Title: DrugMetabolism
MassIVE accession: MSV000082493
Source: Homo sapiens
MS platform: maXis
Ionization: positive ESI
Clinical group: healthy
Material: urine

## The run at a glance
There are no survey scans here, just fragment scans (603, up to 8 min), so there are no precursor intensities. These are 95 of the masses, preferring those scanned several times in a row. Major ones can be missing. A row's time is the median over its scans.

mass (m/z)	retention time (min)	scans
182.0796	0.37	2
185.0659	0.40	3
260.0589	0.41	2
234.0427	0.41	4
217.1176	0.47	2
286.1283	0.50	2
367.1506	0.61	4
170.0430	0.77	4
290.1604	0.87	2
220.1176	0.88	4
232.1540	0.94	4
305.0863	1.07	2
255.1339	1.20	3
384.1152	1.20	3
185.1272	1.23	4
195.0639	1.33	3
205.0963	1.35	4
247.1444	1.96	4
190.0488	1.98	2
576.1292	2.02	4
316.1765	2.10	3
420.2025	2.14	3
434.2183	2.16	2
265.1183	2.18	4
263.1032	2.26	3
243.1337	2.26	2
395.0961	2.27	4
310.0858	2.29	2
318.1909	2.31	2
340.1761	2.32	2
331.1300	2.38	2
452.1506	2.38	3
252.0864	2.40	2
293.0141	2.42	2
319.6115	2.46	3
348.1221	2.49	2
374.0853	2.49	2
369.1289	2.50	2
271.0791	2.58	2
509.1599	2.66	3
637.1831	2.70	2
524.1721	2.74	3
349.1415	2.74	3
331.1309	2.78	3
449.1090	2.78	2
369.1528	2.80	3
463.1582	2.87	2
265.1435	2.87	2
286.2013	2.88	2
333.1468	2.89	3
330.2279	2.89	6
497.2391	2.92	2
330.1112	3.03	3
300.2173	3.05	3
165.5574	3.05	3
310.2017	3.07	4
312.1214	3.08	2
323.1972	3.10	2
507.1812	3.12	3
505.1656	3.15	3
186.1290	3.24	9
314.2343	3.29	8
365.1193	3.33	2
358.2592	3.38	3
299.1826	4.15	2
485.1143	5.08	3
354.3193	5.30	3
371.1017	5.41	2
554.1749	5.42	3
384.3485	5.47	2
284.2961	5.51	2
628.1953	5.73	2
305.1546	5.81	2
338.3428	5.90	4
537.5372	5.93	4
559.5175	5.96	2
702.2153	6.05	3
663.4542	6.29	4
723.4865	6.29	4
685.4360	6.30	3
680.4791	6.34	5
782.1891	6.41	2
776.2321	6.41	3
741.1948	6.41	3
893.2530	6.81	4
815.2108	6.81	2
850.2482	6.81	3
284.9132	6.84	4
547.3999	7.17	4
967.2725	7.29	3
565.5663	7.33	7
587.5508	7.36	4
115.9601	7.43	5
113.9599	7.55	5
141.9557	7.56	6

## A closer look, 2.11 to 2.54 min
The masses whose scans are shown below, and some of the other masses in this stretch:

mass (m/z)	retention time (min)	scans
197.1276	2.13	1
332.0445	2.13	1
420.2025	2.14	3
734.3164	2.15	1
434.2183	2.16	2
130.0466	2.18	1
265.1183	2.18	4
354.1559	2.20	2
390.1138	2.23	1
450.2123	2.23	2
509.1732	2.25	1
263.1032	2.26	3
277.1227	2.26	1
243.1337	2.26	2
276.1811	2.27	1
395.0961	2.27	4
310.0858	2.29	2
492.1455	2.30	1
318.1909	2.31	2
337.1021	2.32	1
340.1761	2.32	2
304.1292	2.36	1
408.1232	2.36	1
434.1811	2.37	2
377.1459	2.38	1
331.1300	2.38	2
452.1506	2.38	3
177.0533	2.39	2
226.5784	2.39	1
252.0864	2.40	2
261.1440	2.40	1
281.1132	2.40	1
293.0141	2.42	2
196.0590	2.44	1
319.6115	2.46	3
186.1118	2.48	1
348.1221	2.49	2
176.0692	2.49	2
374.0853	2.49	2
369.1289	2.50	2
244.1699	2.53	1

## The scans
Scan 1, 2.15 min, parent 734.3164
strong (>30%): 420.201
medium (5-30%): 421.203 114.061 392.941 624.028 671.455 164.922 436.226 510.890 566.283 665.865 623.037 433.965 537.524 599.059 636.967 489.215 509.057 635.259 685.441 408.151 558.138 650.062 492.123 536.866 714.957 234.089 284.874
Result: Ranked ion formulas (unconfirmed): C40H48NO12+, score 0.20.

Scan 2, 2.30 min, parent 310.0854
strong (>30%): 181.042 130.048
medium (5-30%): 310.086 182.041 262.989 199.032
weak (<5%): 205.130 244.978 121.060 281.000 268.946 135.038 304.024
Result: Losses from the precursor: C5H7NO3 to 181.042. Ranked ion formulas (unconfirmed): C13H16N3O4S+, score 0.49.

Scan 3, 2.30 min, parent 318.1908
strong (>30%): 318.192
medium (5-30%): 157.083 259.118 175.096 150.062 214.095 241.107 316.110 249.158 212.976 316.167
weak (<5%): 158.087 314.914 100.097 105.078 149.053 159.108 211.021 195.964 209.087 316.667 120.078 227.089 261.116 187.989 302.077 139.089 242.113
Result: Ion formula probably C15H28NO6+. A better scan would help confirm this.

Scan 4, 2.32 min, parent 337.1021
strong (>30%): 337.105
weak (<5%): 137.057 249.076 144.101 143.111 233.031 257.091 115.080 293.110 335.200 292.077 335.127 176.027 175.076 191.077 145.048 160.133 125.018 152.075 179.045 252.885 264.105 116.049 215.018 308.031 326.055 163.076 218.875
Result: Losses from the precursor: CO2 to 293.110, CH3NO to 292.077. Small ions: 116.049 C8H6N+.

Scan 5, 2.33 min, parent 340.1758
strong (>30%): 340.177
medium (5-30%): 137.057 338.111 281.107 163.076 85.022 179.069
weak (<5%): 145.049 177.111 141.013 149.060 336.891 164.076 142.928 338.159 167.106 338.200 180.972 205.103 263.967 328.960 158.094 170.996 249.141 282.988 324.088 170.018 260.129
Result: Ion formula probably C17H26NO6+. A better scan would help confirm this.

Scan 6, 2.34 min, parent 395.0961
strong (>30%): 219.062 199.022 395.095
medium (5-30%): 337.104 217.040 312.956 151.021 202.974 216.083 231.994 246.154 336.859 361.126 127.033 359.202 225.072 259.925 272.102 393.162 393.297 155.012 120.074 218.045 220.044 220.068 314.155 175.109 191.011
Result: Ion C16H20NaO10+, likely [M+Na]+ of C16H20O10; structure open. A better scan would help confirm this. Estimated probability 0.76.
Fragment ions: 219.062: C10H12NaO4+ (loss of C6H8O6); 225.072: C9H14NaO5+ (loss of C7H6O5); 395.095: C16H20NaO10+ precursor

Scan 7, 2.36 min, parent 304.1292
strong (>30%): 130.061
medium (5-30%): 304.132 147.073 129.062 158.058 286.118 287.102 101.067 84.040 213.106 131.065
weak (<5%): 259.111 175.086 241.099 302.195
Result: Tentatively indol-3-ylacetylglutamine, NC(=O)CCC(NC(=O)Cc1c[nH]c2ccccc12)C(=O)O (C15H17N3O4, [M+H]+). Estimated probability 0.65. Likely class: Carboxylic acids and derivatives.
Chance of each structure for C15H17N3O4 [M+H]+: indol-3-ylacetylglutamine, NC(=O)CCC(NC(=O)Cc1c[nH]c2ccccc12)C(=O)O: 0.65; NC(=O)CCC(NC(=O)Cc1cc2ccccc2[nH]1)C(=O)O: 0.05; other: 0.30
Fragment ions: 130.061: C4H8N3O2+ (loss of C11H10O2); 158.058: C10H8NO+ (loss of C5H10N2O3); 175.086: C10H11N2O+ (loss of C5H7NO3); 241.099: C14H13N2O2+ (loss of CH5NO2); 286.118: C15H16N3O3+ (loss of H2O); 287.102: C15H15N2O4+ (loss of NH3)

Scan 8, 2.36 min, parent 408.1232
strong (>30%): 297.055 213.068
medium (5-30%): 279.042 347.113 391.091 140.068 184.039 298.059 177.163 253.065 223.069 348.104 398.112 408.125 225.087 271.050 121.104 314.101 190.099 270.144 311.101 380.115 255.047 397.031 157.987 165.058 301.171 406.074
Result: Ranked ion formulas (unconfirmed): C16H21F3N3O4S+, score 0.87; C18H22N3O6S+, score 0.12. If right, neutral C16H20F3N3O4S, [M+H]+. Under C16H21F3N3O4S+: assigned product ions: 391.091 C16H18F3N2O4S+, 348.104 C15H20F2NO4S+, 177.163 C13H21+, 165.058 C6H13O3S+, 140.068 C5H9F3N+.

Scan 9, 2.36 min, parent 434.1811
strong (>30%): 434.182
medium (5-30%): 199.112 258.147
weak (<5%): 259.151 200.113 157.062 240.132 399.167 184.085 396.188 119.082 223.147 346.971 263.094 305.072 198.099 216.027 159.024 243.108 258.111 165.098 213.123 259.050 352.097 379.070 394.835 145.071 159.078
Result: Losses from the precursor: C6H8O6 to 258.147.

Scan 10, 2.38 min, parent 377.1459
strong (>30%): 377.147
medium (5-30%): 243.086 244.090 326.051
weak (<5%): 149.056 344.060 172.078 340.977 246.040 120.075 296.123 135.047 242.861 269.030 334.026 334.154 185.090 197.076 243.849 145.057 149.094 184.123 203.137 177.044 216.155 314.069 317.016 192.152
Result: Tentatively Riboflavin, Cc1cc2nc3c(=O)[nH]c(=O)nc-3n(CC(O)C(O)C(O)CO)c2cc1C (C17H20N4O6, [M+H]+). Estimated probability 0.58. Likely class: Pteridines and derivatives.
Chance of each structure for C17H20N4O6 [M+H]+: Riboflavin, Cc1cc2nc3c(=O)[nH]c(=O)nc-3n(CC(O)C(O)C(O)CO)c2cc1C: 0.58; Cc1ccc2c(nc3c(=O)[nH]c(=O)nc-3n2CC(O)C(O)C(O)CO)c1C: 0.05; other: 0.37
Fragment ions: 120.075: C3H10N3O2+; 149.056: C4H9N2O4+; 149.094: C10H13O+; 185.090: C8H13N2O3+ (loss of C9H8N2O3); 197.076: C5H13N2O6+ (loss of C12H8N2); 246.040: C12H8NO5+ (loss of C5H13N3O); 296.123: C13H18N3O5+ (loss of C4H3NO); 377.147: C17H21N4O6+ precursor

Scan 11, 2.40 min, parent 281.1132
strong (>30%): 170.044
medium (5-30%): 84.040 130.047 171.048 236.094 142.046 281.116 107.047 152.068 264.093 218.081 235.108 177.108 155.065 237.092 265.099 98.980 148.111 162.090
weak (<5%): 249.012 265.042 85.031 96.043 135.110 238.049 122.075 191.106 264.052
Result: Ion C13H17N2O5+, likely [M+H]+ of C13H16N2O5; structure open. Estimated probability 0.78. Likely class: Carboxylic acids and derivatives.
Chance of each structure for C13H16N2O5 [M+H]+: 5-amino-5-oxo-2-[(2-phenoxyacetyl)amino]pentanoic acid, NC(=O)CCC(NC(=O)COc1ccccc1)C(=O)O (in silico): 0.20; other: 0.80
Fragment ions: 96.043: C5H6NO+ (loss of C8H11NO4); 148.111: C10H14N+ (loss of C3H3NO5); 152.068: C8H10NO2+ (loss of C5H7NO3); 155.065: C3H11N2O5+ (loss of C10H6); 162.090: C10H12NO+ (loss of C3H5NO4); 170.044: C7H8NO4+ (loss of C6H9NO); 218.081: C12H12NO3+ (loss of CH5NO2); 235.108: C12H15N2O3+ (loss of CH2O2)

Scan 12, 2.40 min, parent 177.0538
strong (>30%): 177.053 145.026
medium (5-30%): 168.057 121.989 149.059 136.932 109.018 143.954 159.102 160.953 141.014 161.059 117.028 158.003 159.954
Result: Ion C10H9O3+, likely [M+H]+ of C10H8O3; structure open.

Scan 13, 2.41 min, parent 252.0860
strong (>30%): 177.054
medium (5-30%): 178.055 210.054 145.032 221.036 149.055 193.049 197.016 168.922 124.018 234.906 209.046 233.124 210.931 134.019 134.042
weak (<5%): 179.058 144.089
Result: The ion is C12H14NO5+. A better scan would help confirm this. Estimated probability 0.97.
Fragment ions: 177.054: C10H9O3+ (loss of C2H5NO2); 193.049: C10H9O4+ (loss of C2H5NO); 209.046: C10H9O5+ (loss of C2H5N)

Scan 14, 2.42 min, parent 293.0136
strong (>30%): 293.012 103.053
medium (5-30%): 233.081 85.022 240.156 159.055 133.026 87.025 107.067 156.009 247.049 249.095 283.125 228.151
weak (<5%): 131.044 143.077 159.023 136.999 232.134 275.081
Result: The ion is C9H10N4NaO2S2+. This ion alone may not settle the call.

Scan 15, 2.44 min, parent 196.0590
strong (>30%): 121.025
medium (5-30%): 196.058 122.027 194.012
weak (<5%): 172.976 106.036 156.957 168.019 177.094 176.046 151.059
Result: The ion is C9H10NO4+. A better scan would help confirm this. Some main peaks are unassigned, so the spectrum may be mixed.

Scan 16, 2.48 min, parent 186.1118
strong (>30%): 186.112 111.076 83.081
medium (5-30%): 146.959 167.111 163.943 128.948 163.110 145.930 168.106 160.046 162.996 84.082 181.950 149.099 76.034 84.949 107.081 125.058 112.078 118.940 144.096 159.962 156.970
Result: Ion formula probably C9H16NO3+. This ion alone may not settle the call. Some main peaks are unassigned, so the spectrum may be mixed.

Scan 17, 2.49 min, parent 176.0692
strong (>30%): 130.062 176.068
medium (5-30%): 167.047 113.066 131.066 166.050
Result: Ion formula probably C10H10NO2+. A better scan would help confirm this.

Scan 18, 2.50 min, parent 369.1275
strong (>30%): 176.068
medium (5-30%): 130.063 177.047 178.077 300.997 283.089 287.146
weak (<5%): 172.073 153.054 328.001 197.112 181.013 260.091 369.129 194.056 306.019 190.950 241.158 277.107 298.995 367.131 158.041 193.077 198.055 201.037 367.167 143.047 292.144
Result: Ion formula probably C16H21N2O8+. A better scan would help confirm this. Estimated probability 0.73.
Chance of each structure for C16H17NO8 [M+NH4]+: Indolylacetylglucuronide, O=C(Cc1c[nH]c2ccccc12)OC1OC(C(=O)O)C(O)C(O)C1O: 0.14; O=C(O)Cc1cn(C2OC(C(=O)O)C(O)C(O)C2O)c2ccccc12 (in silico): 0.04; other: 0.82
Fragment ions: 130.063: C9H8N+; 153.054: C8H9O3+; 172.073: C11H10NO+ (loss of C5H11NO7); 176.068: C10H10NO2+ (loss of C6H11NO6); 181.013: C8H5O5+ (loss of C8H16N2O3); 283.089: C12H15N2O6+ (loss of C4H6O2); 369.129: C16H21N2O8+ precursor

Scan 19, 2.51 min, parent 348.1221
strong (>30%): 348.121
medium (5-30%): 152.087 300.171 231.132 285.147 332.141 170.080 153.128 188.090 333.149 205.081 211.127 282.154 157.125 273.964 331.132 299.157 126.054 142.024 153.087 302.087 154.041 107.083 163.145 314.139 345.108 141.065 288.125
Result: Ion formula probably C21H18NO4+. A better scan would help confirm this.

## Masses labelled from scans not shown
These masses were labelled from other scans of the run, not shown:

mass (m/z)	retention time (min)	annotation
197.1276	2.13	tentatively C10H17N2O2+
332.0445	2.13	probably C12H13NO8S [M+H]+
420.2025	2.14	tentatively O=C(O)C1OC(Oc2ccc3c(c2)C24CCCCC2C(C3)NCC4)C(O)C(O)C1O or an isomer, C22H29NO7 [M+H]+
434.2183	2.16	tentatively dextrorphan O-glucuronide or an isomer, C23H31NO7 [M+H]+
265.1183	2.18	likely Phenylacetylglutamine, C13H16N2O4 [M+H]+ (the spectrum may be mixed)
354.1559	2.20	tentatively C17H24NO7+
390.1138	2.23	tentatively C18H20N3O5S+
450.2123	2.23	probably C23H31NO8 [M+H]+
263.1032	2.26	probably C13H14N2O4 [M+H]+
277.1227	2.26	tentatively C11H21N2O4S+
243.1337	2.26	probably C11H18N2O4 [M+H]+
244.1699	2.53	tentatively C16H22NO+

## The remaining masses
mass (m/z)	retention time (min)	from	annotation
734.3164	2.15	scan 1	unassigned
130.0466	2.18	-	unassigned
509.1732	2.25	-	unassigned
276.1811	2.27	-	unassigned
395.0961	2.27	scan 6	probably C16H20O10 [M+Na]+
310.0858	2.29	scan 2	unassigned
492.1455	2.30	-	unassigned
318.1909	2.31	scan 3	tentatively C15H28NO6+
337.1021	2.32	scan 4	unassigned
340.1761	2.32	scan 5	tentatively C17H26NO6+
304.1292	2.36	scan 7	tentatively indol-3-ylacetylglutamine, C15H17N3O4 [M+H]+
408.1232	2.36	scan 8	unassigned
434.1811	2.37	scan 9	unassigned
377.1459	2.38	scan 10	tentatively Riboflavin, C17H20N4O6 [M+H]+
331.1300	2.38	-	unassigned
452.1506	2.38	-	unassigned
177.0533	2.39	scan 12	probably C10H8O3 [M+H]+
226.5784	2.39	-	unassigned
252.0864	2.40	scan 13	probably C12H14NO5+
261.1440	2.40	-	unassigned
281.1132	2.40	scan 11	probably C13H16N2O5 [M+H]+
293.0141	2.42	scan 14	probably C9H10N4NaO2S2+
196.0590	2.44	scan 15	probably C9H10NO4+ (the spectrum may be mixed)
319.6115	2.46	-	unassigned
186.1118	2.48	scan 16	tentatively C9H16NO3+ (the spectrum may be mixed)
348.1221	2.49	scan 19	tentatively C21H18NO4+
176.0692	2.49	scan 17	tentatively C10H10NO2+
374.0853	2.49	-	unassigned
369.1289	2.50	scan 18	tentatively C16H21N2O8+